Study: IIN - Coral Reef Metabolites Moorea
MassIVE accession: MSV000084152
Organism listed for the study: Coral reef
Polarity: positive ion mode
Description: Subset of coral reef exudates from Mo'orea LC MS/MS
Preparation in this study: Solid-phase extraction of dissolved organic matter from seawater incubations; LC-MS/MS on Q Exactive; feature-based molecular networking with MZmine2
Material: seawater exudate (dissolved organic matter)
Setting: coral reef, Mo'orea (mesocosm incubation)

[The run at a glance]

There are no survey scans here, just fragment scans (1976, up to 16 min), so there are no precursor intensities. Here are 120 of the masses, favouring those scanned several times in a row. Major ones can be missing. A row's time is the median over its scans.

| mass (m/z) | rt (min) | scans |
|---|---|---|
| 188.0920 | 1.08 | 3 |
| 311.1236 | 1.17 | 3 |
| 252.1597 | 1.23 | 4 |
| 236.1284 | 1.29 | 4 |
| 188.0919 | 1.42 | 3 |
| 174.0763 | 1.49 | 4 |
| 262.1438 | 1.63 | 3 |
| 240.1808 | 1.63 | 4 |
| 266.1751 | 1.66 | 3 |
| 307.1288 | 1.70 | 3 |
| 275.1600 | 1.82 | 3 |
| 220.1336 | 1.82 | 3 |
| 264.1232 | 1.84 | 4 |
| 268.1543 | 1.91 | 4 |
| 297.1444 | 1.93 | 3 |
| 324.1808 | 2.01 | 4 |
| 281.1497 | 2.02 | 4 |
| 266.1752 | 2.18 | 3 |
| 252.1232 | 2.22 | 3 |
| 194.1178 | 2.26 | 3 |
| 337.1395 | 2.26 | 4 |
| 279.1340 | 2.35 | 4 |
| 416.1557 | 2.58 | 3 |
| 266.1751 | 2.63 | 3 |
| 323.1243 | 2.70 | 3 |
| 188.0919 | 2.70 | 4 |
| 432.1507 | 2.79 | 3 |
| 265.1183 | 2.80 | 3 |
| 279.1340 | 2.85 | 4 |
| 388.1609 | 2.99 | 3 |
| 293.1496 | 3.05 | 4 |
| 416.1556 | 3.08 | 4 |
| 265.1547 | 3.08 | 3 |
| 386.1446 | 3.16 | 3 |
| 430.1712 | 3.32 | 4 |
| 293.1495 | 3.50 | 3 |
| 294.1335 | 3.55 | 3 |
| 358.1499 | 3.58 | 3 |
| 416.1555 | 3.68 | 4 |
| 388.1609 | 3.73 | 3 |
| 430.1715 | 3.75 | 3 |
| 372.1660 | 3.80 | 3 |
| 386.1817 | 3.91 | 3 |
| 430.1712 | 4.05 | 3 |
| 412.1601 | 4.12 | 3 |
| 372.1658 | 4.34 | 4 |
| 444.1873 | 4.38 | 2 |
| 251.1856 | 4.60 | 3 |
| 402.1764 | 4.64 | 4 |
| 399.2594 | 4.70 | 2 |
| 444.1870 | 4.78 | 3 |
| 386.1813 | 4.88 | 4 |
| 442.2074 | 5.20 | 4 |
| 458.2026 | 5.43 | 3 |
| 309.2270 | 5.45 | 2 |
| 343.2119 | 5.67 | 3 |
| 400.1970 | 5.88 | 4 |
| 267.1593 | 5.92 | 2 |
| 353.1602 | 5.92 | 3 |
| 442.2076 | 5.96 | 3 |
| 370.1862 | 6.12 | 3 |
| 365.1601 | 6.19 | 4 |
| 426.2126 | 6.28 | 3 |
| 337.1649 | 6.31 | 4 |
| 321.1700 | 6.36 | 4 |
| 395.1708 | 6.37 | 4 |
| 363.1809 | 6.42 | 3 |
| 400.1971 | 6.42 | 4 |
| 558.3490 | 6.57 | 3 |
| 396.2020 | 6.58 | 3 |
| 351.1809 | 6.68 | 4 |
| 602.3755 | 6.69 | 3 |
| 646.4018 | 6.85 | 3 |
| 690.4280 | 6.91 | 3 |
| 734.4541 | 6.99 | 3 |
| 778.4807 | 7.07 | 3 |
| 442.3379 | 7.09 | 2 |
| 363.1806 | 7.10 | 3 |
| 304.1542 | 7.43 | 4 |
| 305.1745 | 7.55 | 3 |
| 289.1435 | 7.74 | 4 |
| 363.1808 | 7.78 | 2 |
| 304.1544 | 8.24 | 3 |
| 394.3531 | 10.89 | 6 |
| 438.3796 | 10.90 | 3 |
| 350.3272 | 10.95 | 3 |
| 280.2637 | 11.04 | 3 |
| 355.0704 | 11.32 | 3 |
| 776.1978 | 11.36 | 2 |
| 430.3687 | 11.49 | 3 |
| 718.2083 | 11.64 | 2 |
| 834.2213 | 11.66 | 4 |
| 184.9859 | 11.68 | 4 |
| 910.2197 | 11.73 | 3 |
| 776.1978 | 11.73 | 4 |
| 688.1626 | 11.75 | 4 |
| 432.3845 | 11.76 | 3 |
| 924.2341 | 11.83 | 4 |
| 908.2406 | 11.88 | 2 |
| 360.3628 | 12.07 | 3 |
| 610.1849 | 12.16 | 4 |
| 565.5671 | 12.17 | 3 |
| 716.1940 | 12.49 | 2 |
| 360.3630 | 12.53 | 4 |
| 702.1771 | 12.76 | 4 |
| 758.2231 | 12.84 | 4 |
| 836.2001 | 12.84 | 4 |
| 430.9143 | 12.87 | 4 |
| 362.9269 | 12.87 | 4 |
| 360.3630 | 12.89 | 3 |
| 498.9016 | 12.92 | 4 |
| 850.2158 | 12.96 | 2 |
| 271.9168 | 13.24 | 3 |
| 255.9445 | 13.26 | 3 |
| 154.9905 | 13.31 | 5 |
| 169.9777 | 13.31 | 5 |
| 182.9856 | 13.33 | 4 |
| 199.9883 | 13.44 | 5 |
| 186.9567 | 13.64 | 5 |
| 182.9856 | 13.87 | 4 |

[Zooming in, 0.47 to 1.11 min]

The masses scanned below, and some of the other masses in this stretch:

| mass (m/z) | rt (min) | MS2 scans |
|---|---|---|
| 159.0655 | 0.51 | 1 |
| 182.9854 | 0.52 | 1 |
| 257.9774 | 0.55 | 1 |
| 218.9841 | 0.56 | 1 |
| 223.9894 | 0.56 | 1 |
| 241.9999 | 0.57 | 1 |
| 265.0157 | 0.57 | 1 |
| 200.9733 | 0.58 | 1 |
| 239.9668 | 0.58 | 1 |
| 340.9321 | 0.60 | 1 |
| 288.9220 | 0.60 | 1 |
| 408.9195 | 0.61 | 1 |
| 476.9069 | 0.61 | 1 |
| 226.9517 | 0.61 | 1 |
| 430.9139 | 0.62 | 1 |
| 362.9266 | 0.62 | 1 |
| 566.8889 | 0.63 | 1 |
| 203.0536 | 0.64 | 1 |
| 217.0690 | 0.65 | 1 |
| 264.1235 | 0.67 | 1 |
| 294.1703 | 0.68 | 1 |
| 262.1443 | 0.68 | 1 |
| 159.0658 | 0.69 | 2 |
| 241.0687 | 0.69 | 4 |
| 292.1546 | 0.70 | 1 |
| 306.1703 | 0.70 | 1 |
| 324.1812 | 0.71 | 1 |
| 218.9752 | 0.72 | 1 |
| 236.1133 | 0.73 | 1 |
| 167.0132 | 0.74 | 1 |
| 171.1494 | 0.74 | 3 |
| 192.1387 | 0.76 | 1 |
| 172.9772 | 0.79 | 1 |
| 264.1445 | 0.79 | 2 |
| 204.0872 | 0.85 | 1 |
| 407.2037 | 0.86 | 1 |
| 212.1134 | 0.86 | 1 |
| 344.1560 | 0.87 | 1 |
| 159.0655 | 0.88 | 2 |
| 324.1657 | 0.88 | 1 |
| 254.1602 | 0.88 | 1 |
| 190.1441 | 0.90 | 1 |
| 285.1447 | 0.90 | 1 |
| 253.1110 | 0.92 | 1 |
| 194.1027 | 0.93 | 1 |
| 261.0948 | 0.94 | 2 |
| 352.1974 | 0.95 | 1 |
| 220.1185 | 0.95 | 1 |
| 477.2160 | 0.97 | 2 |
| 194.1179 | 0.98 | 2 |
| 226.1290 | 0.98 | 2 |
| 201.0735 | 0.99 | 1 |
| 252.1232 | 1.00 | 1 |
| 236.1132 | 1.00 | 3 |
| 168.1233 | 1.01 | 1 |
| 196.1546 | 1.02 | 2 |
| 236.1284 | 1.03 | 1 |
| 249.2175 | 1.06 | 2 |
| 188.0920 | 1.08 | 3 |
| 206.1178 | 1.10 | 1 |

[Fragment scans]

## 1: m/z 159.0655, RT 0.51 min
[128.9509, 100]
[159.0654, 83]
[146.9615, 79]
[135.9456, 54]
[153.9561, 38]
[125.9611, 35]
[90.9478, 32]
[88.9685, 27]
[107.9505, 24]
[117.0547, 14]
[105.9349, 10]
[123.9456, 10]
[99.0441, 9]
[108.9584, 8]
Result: Reads as inorganic or metal-containing ion. (p = 0.80)

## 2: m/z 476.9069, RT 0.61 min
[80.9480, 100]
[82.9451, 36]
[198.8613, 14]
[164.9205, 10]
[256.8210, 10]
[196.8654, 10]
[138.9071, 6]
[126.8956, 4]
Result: Reads as inorganic or metal-containing ion. (p = 0.80)

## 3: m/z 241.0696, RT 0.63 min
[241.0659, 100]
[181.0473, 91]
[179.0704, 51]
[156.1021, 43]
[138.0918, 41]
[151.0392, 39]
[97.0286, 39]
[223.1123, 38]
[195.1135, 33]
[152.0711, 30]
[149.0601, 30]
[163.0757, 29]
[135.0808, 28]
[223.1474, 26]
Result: Neutral losses: C2H4O2 to 181.0473. By mass alone: 135.0808 C9H11O+, 97.0286 C5H5O2+.

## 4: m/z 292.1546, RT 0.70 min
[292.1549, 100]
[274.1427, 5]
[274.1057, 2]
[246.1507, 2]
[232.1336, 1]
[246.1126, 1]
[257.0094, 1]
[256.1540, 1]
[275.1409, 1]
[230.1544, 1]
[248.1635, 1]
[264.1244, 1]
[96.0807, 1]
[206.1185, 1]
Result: Composition C16H22NO4+; not identified further. A better scan would help confirm this.

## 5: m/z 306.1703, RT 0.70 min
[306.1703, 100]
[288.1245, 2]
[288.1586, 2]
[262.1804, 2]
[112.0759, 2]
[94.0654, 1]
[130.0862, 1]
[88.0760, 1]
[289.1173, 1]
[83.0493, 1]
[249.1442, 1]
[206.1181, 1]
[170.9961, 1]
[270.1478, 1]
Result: Best ion formula, uncertain: C17H24NO4+. (p = 0.68).
Peaks:
- m/z 306.1703 C17H24NO4+ precursor
- m/z 288.1586 C17H22NO3+ loss of H2O
- m/z 262.1804 C16H24NO2+ loss of CO2
- m/z 206.1181 C12H16NO2+ loss of C5H8O2
- m/z 130.0862 C6H12NO2+ loss of C11H12O2
- m/z 112.0759 C6H10NO+ loss of C11H14O3
- m/z 94.0654 C6H8N+
- m/z 88.0760 C4H10NO+
- m/z 83.0493 C5H7O+
Chance of each structure for C17H23NO4 [M+H]+:
- CCc1cccc2c1OCC(N1CCC(C(=O)O)CC1)C2O, p=14%
- COc1ccc2c(c1O)C13CCNC(C2)C1(O)CCC(O)C3, p=7%
- CC1(C)Oc2ccccc2C(O)C1N1CCCC(C(=O)O)C1, p=5%
- other, p=74%

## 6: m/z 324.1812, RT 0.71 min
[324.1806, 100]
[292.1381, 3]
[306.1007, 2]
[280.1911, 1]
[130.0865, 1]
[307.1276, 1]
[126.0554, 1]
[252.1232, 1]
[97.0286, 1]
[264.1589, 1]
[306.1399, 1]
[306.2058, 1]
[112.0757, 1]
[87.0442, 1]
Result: Best ion formula, uncertain: C17H26NO5+. Another ion of the same compound would help confirm this. (p = 0.57).
Peaks:
- m/z 324.1806 C17H26NO5+ precursor
- m/z 280.1911 C16H26NO3+ loss of CO2
- m/z 264.1589 C15H22NO3+ loss of C2H4O2
- m/z 252.1232 C13H18NO4+ loss of C4H8O
- m/z 130.0865 C6H12NO2+ loss of C11H14O3
- m/z 126.0554 C6H8NO2+ loss of C11H18O3
- m/z 112.0757 C6H10NO+
- m/z 97.0286 C5H5O2+
- m/z 87.0442 C4H7O2+

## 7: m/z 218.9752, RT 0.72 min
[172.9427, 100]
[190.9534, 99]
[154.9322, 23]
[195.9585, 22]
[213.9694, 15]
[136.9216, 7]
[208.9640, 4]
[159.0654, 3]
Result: Reads as inorganic or metal-containing ion. (p = 0.80)

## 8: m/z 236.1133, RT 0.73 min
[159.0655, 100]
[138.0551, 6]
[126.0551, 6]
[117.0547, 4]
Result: [M+NH4]+ of C9H14O6, probably triacetin, CC(=O)OCC(COC(C)=O)OC(C)=O. (p = 0.80).
Peaks:
- m/z 159.0655 C7H11O4+ loss of C2H7NO2
- m/z 117.0547 C5H9O3+ loss of C4H9NO3
Chance of each structure for C9H14O6 [M+NH4]+:
- triacetin, CC(=O)OCC(COC(C)=O)OC(C)=O, p=80%
- 1,1-diacetyloxypropan-2-yl acetate, CC(=O)OC(C)C(OC(C)=O)OC(C)=O, p=4%
- other, p=16%

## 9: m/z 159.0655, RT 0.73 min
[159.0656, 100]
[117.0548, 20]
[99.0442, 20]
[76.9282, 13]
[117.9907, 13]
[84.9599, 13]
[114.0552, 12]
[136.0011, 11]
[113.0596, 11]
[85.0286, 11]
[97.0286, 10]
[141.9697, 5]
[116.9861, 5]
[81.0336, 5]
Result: Best ion formula, uncertain: C7H11O4+. Possibly formed in the source. (p = 0.75).
Peaks:
- m/z 159.0656 C7H11O4+ precursor
- m/z 117.0548 C5H9O3+ loss of C2H2O
- m/z 113.0596 C6H9O2+ loss of CH2O2
- m/z 99.0442 C5H7O2+ loss of C2H4O2
- m/z 97.0286 C5H5O2+ loss of C2H6O2
- m/z 85.0286 C4H5O2+ loss of C3H6O2
- m/z 81.0336 C5H5O+ loss of C2H6O3

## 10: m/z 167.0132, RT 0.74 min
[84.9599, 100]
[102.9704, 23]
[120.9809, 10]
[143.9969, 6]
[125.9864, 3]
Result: Reads as inorganic or metal-containing ion. (p = 0.80)

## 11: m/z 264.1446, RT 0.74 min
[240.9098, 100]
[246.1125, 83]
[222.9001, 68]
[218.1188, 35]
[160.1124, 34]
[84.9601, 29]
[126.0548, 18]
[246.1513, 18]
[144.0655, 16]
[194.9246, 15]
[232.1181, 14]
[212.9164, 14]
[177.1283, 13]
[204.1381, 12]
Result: Composition C11H22NO6+; not identified further. A better scan would help confirm this.

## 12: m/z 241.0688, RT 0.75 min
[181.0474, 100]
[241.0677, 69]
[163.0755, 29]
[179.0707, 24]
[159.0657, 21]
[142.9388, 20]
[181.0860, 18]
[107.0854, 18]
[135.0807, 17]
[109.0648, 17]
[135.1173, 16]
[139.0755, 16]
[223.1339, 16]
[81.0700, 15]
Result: Tentatively triacetin, CC(=O)OCC(COC(C)=O)OC(C)=O (C9H14O6, [M+Na]+). (p = 0.56).
Peaks:
- m/z 241.0677 C9H14NaO6+ precursor
- m/z 181.0474 C7H10NaO4+ loss of C2H4O2
- m/z 159.0657 C7H11O4+ loss of C2H3NaO2
- m/z 139.0755 C8H11O2+ loss of CH3NaO4
- m/z 109.0648 C7H9O+ loss of C2H5NaO5
- m/z 81.0700 C6H9+ loss of C3H5NaO6
Chance of each structure for C9H14O6 [M+Na]+:
- triacetin, CC(=O)OCC(COC(C)=O)OC(C)=O, p=56%
- 3-acetyloxy-2-(acetyloxymethyl)-2-methylpropanoic acid, CC(=O)OCC(C)(COC(C)=O)C(=O)O, p=6%
- dimethyl 3-acetyloxypentanedioate, COC(=O)CC(CC(=O)OC)OC(C)=O, p=4%
- other, p=34%

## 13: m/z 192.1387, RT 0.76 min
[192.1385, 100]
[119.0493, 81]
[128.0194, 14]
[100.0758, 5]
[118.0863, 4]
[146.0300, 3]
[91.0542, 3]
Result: Composition C12H18NO+; not identified further. (p = 0.98). Likely class: Benzene and substituted derivatives. A better scan would help confirm this.
Peaks:
- m/z 192.1385 C12H18NO+ precursor
- m/z 119.0493 C8H7O+ loss of C4H11N
- m/z 100.0758 C5H10NO+ loss of C7H8

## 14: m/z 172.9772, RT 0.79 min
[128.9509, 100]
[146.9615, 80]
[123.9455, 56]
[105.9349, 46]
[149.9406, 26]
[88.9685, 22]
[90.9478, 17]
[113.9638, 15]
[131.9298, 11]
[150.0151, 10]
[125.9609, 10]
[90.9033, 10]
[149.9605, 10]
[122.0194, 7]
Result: Reads as inorganic or metal-containing ion. (p = 0.80)

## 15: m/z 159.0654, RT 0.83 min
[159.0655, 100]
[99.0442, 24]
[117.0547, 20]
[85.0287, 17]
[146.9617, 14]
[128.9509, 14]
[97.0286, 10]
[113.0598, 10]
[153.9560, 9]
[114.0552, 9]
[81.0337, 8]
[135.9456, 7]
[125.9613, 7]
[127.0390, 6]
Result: C7H11O4+; most likely C7H10O4 as [M+H]+. No structure assigned. (p = 0.90).
Peaks:
- m/z 159.0655 C7H11O4+ precursor
- m/z 127.0390 C6H7O3+ loss of CH4O
- m/z 117.0547 C5H9O3+ loss of C2H2O
- m/z 113.0598 C6H9O2+ loss of CH2O2
- m/z 99.0442 C5H7O2+ loss of C2H4O2
- m/z 97.0286 C5H5O2+ loss of C2H6O2
- m/z 85.0287 C4H5O2+ loss of C3H6O2
- m/z 81.0337 C5H5O+ loss of C2H6O3

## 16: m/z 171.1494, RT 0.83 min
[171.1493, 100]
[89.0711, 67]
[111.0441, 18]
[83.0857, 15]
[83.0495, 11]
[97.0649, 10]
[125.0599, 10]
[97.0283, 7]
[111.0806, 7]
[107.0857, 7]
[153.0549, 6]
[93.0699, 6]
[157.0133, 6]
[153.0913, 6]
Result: C9H19N2O+; most likely C9H18N2O as [M+H]+. No structure assigned. (p = 0.86).
Peaks:
- m/z 171.1493 C9H19N2O+ precursor
- m/z 111.0806 C7H11O+ loss of C2H8N2
- m/z 107.0857 C8H11+
- m/z 97.0649 C6H9O+ loss of C3H10N2
- m/z 93.0699 C7H9+
- m/z 89.0711 C3H9N2O+ loss of C6H10
- m/z 83.0857 C6H11+ loss of C3H8N2O
- m/z 83.0495 C5H7O+ loss of C4H12N2
Chance of each structure for C9H18N2O [M+H]+:
- 3-Cyclohexyl-1,1-dimethylurea, CN(C)C(=O)NC1CCCCC1, p=12%
- 1-Cyclohexyl-3-ethylurea, CCNC(=O)NC1CCCCC1, p=5%
- other, p=83%

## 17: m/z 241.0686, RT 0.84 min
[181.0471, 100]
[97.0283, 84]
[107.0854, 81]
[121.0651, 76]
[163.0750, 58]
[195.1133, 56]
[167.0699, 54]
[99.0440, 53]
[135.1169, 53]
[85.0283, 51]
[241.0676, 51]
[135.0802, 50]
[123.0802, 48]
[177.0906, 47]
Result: Best ion formula, uncertain: C9H14NaO6+. (p = 0.61).
Peaks:
- m/z 241.0676 C9H14NaO6+ precursor
- m/z 181.0471 C7H10NaO4+ loss of C2H4O2
- m/z 167.0699 C9H11O3+
- m/z 123.0802 C8H11O+ loss of CH3NaO5
- m/z 121.0651 C8H9O+
- m/z 99.0440 C5H7O2+ loss of C4H7NaO4
- m/z 97.0283 C5H5O2+ loss of C4H9NaO4
- m/z 85.0283 C4H5O2+ loss of C5H9NaO4

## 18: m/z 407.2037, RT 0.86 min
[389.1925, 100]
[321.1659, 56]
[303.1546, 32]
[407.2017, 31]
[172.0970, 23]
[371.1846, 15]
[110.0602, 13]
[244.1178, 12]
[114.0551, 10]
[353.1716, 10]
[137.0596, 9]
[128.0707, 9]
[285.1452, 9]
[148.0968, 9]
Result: Neutral losses: H2O to 389.1925. Ranked ion formulas (unconfirmed): C17H31N2O9+ 0.67. Top candidate: [M+H]+ of C17H30N2O9. Under C17H31N2O9+: peaks explained: 389.1925 C17H29N2O8+, 353.1716 C17H25N2O6+, 321.1659 C13H25N2O7+, 303.1546 C13H23N2O6+, 285.1452 C13H21N2O5+, 244.1178 C11H18NO5+, 172.0970 C8H14NO3+, 148.0968 C6H14NO3+, 137.0596 C8H9O2+, 128.0707 C6H10NO2+, 114.0551 C5H8NO2+, 110.0602 C6H8NO+.

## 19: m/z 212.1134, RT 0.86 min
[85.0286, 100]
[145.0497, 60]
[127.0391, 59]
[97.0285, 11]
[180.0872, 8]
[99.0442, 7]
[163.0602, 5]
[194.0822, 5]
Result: [M+NH4]+ of C7H14O6; a weak lead is Methyl beta-galactoside, COC1OC(CO)C(O)C(O)C1O or something close to it. (p = 0.50). Likely class: Organooxygen compounds.
Peaks:
- m/z 180.0872 C6H14NO5+ loss of CH4O
- m/z 163.0602 C6H11O5+
- m/z 145.0497 C6H9O4+
- m/z 127.0391 C6H7O3+
- m/z 99.0442 C5H7O2+
- m/z 97.0285 C5H5O2+
- m/z 85.0286 C4H5O2+

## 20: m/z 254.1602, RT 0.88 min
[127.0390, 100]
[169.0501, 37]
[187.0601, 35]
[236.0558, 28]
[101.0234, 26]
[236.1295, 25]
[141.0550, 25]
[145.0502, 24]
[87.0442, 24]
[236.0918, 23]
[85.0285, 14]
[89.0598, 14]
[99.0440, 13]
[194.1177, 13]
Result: By mass alone: 89.0598 C4H9O2+.

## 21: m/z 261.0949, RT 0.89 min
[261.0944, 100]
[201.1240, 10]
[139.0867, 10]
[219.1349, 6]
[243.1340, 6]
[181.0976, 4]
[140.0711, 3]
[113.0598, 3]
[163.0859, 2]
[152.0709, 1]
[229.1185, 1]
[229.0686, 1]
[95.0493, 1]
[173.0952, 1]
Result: Best ion formula, uncertain: C9H18NaO7+.

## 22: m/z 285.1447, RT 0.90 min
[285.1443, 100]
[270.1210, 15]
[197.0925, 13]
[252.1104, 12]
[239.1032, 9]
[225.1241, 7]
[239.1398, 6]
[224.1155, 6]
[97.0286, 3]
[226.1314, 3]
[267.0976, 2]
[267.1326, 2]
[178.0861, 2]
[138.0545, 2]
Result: [M+H]+ of C13H20N2O5, probably Palythene, CC=CNC1=C(OC)C(=NCC(=O)O)CC(O)(CO)C1. (p = 0.75). Likely class: Carboxylic acids and derivatives.
Peaks:
- m/z 285.1443 C13H21N2O5+ precursor
- m/z 270.1210 C12H18N2O5+•
- m/z 252.1104 C12H16N2O4+•
- m/z 239.1398 C12H19N2O3+ loss of CH2O2
- m/z 239.1032 C11H15N2O4+ loss of C2H6O
- m/z 226.1314 C11H18N2O3+•
- m/z 225.1241 C11H17N2O3+ loss of C2H4O2
- m/z 224.1155 C11H16N2O3+•
- m/z 197.0925 C9H13N2O3+ loss of C4H8O2
- m/z 178.0861 C10H12NO2+ loss of C3H9NO3
- m/z 138.0545 C7H8NO2+ loss of C6H13NO3
- m/z 97.0286 C5H5O2+ loss of C8H16N2O3
Chance of each structure for C13H20N2O5 [M+H]+:
- Palythene, CC=CNC1=C(OC)C(=NCC(=O)O)CC(O)(CO)C1, p=75%
- other, p=25%

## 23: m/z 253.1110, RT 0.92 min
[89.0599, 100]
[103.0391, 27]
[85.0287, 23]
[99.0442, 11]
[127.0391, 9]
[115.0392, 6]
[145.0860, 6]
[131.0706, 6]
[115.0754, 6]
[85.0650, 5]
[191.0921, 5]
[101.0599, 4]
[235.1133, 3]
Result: By mass alone: 145.0860 C7H13O3+, 131.0706 C6H11O3+, 115.0754 C6H11O2+, 103.0391 C4H7O3+, 89.0599 C4H9O2+, 85.0650 C5H9O+. Commonly read as 89.0599 (polyethylene glycol unit), though other structures fit. Ranked ion formulas (unconfirmed): C10H21O5S+ 0.45.

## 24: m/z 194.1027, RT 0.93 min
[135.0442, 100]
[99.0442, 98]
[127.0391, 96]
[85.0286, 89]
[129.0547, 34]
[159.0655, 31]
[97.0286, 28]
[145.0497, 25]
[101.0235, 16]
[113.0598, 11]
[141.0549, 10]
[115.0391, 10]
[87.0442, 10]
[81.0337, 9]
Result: C7H16NO5+; most likely C7H12O5 as [M+NH4]+. No structure assigned. (p = 0.98).
Peaks:
- m/z 159.0655 C7H11O4+ loss of H2O + NH3
- m/z 145.0497 C6H9O4+
- m/z 141.0549 C7H9O3+ loss of 2 H2O + NH3
- m/z 129.0547 C6H9O3+
- m/z 127.0391 C6H7O3+
- m/z 115.0391 C5H7O3+
- m/z 113.0598 C6H9O2+
- m/z 101.0235 C4H5O3+
- m/z 99.0442 C5H7O2+
- m/z 97.0286 C5H5O2+
- m/z 87.0442 C4H7O2+ loss of C3H9NO3
- m/z 85.0286 C4H5O2+
- m/z 81.0337 C5H5O+

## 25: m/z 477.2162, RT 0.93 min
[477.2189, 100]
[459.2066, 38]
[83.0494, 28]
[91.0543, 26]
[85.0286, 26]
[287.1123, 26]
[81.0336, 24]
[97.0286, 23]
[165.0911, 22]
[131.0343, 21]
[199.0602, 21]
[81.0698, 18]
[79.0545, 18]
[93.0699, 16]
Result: Neutral losses: H2O to 459.2066. Ranked ion formulas (unconfirmed): C22H39O7P2+ 0.64; C22H37O9S+ 0.12. Top candidate: [M+H]+ of C22H38O7P2. Under C22H39O7P2+: peaks explained: 459.2066 C22H37O6P2+, 165.0911 C10H13O2+, 131.0343 C5H7O4+, 97.0286 C5H5O2+, 93.0699 C7H9+, 91.0543 C7H7+, 85.0286 C4H5O2+, 83.0494 C5H7O+, 81.0698 C6H9+, 81.0336 C5H5O+, 79.0545 C6H7+.

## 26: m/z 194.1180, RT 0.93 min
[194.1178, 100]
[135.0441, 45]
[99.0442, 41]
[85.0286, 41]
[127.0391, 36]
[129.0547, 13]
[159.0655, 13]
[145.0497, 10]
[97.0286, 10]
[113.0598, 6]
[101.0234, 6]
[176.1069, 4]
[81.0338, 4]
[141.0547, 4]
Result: Neutral losses: C3H9N to 135.0441. Ranked ion formulas (unconfirmed): C11H16NO2+ 0.68. Top candidate: [M+H]+ of C11H15NO2. Under C11H16NO2+: assigned ions: 176.1069 C11H14NO+, 135.0441 C8H7O2+, 113.0598 C6H9O2+, 99.0442 C5H7O2+, 97.0286 C5H5O2+, 85.0286 C4H5O2+, 81.0338 C5H5O+.

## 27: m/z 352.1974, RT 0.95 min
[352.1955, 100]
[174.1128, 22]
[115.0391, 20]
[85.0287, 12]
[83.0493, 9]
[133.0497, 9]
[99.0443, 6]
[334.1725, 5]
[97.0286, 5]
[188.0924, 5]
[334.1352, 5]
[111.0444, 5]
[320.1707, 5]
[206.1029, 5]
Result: Neutral losses: CH4O to 320.1707. Ranked ion formulas (unconfirmed): C15H30NO8+ 0.66. Under C15H30NO8+: assigned ions: 320.1707 C14H26NO7+, 206.1029 C8H16NO5+, 188.0924 C8H14NO4+, 174.1128 C8H16NO3+, 133.0497 C5H9O4+, 115.0391 C5H7O3+, 111.0444 C6H7O2+, 99.0443 C5H7O2+, 97.0286 C5H5O2+, 85.0287 C4H5O2+, 83.0493 C5H7O+.

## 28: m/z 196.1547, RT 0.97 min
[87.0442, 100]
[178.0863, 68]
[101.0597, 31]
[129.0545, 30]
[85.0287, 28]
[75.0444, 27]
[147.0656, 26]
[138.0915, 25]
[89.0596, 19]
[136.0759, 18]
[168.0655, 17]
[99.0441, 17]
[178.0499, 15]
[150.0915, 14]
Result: Best ion formula, uncertain: C8H22NO4+. A better scan would help confirm this.

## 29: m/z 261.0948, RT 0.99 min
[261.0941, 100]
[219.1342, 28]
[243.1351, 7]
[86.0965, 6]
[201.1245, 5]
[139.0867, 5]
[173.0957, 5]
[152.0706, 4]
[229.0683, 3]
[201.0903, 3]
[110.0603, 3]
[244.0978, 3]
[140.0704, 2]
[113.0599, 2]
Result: Neutral losses: CH4O to 229.0683. By mass alone: 152.0706 C8H10NO2+, 139.0867 C7H11N2O+, 110.0603 C6H8NO+, 86.0965 C5H12N+. Commonly read as 86.0965 (leucine or isoleucine immonium), though other structures fit.

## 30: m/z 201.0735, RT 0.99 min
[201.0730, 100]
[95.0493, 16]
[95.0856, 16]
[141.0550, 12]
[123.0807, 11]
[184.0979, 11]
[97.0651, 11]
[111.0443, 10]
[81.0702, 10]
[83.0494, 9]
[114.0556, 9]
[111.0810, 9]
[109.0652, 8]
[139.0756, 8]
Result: No annotation.

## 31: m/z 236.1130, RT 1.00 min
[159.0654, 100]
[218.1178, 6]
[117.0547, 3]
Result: [M+NH4]+ of C9H14O6, probably triacetin, CC(=O)OCC(COC(C)=O)OC(C)=O. (p = 0.81).
Peaks:
- m/z 159.0654 C7H11O4+ loss of C2H7NO2
Chance of each structure for C9H14O6 [M+NH4]+:
- triacetin, CC(=O)OCC(COC(C)=O)OC(C)=O, p=81%
- 1,1-diacetyloxypropan-2-yl acetate, CC(=O)OC(C)C(OC(C)=O)OC(C)=O, p=4%
- other, p=15%

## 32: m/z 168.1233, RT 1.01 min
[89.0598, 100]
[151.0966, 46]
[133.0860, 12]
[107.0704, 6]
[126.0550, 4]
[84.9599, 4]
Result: [M+NH4]+ of C6H14O4, probably Triethylene glycol, OCCOCCOCCO. (p = 0.81). Likely class: Organooxygen compounds.
Peaks:
- m/z 151.0966 C6H15O4+ loss of NH3
- m/z 133.0860 C6H13O3+ loss of H2O + NH3
- m/z 107.0704 C4H11O3+ loss of C2H7NO
- m/z 89.0598 C4H9O2+
Chance of each structure for C6H14O4 [M+NH4]+:
- Triethylene glycol, OCCOCCOCCO, p=81%
- other, p=19%

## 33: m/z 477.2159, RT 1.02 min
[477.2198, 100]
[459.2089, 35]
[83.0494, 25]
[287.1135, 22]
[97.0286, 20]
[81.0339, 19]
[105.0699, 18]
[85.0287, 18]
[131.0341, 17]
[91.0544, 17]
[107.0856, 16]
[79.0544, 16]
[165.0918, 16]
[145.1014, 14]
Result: By mass alone: 165.0918 C10H13O2+, 145.1014 C11H13+, 107.0856 C8H11+, 105.0699 C8H9+, 97.0286 C5H5O2+, 91.0544 C7H7+, 85.0287 C4H5O2+, 83.0494 C5H7O+, 81.0339 C5H5O+, 79.0544 C6H7+. Commonly read as 91.0544 (benzyl or tropylium), though other structures fit.

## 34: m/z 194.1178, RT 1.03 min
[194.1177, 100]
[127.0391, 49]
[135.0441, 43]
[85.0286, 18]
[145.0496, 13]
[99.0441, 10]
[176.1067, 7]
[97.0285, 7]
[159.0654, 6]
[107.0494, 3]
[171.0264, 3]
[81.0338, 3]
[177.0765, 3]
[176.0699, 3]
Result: Neutral losses: H2O to 176.1067, C3H9N to 135.0441. By mass alone: 107.0494 C7H7O+, 99.0441 C5H7O2+, 97.0285 C5H5O2+, 85.0286 C4H5O2+, 81.0338 C5H5O+.

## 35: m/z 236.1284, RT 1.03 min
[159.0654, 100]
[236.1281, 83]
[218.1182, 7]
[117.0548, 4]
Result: Best ion formula, uncertain: C13H18NO3+.

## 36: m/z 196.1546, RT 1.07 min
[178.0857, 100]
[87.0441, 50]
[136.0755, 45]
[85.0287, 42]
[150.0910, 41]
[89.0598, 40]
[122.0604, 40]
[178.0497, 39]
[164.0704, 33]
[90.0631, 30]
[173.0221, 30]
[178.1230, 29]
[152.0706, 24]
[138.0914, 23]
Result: Best ion formula, uncertain: C8H22NO4+. A better scan would help confirm this.

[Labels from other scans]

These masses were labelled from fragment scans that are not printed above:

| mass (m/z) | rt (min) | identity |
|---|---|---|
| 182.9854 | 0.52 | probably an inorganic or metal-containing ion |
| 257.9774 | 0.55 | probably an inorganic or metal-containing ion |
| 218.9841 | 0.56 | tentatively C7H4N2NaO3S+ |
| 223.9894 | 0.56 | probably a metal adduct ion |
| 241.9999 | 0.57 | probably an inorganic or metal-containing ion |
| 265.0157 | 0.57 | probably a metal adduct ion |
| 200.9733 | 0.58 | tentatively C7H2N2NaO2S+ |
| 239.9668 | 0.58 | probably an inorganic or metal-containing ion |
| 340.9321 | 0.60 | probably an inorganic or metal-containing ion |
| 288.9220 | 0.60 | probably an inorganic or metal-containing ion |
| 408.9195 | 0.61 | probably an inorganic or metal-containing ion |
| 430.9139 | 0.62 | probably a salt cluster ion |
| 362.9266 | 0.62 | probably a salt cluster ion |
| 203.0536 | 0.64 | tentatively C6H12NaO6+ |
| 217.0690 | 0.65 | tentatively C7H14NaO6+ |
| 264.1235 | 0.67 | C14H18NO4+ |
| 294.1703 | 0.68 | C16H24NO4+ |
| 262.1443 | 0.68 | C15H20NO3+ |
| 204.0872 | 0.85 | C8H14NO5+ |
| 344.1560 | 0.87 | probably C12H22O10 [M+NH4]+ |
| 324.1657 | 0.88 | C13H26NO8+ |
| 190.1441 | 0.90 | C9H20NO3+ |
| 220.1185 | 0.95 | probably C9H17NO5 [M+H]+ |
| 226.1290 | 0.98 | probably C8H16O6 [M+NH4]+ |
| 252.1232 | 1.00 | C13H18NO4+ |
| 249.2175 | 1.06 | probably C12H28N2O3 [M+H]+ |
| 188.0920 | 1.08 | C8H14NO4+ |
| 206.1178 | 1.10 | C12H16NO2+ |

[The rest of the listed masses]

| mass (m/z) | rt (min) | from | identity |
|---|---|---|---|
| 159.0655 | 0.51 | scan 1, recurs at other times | probably an inorganic or metal-containing ion (perhaps background, or a peak's tail) |
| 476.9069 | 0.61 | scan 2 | probably an inorganic or metal-containing ion |
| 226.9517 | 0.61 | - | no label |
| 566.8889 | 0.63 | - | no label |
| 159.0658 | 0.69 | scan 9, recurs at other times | tentatively C7H11O4+ (perhaps background, or a peak's tail) |
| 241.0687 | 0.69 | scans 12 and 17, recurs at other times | tentatively triacetin, C9H14O6 [M+Na]+ (perhaps background, or a peak's tail) |
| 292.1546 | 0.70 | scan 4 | probably C16H22NO4+ |
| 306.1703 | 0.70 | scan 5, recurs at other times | tentatively C17H24NO4+ (perhaps background, or a peak's tail) |
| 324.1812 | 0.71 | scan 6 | tentatively C17H26NO5+ |
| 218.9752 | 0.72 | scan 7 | probably an inorganic or metal-containing ion |
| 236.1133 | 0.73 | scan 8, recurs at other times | likely triacetin, C9H14O6 [M+NH4]+ (perhaps background, or a peak's tail) |
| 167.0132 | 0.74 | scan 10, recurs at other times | probably an inorganic or metal-containing ion (perhaps background, or a peak's tail) |
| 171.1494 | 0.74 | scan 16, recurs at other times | probably C9H18N2O [M+H]+ (perhaps background, or a peak's tail) |
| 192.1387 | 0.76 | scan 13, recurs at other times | probably C12H18NO+ (perhaps background, or a peak's tail) |
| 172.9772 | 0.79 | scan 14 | probably an inorganic or metal-containing ion |
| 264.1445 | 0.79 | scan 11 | probably C11H22NO6+ |
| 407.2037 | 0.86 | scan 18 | no label |
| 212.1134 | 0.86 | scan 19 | tentatively Methyl beta-galactoside or an isomer, C7H14O6 [M+NH4]+ |
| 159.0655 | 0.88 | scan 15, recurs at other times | probably C7H10O4 [M+H]+ (perhaps background, or a peak's tail) |
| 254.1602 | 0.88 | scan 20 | no label |
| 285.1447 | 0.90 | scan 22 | likely Palythene, C13H20N2O5 [M+H]+ |
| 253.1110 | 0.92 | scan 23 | no label |
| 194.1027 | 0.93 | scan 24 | probably C7H12O5 [M+NH4]+ |
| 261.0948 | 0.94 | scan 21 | tentatively C9H18NaO7+ |
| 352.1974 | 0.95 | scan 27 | no label |
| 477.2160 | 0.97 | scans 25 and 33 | no label |
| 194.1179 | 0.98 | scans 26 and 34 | no label |
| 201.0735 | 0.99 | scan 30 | no label |
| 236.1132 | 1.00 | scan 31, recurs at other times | likely triacetin, C9H14O6 [M+NH4]+ (perhaps background, or a peak's tail) |
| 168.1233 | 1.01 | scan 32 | likely Triethylene glycol, C6H14O4 [M+NH4]+, usually a lab contaminant |
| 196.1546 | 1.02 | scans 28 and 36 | tentatively C8H22NO4+ |
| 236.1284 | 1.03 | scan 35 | tentatively C13H18NO3+ |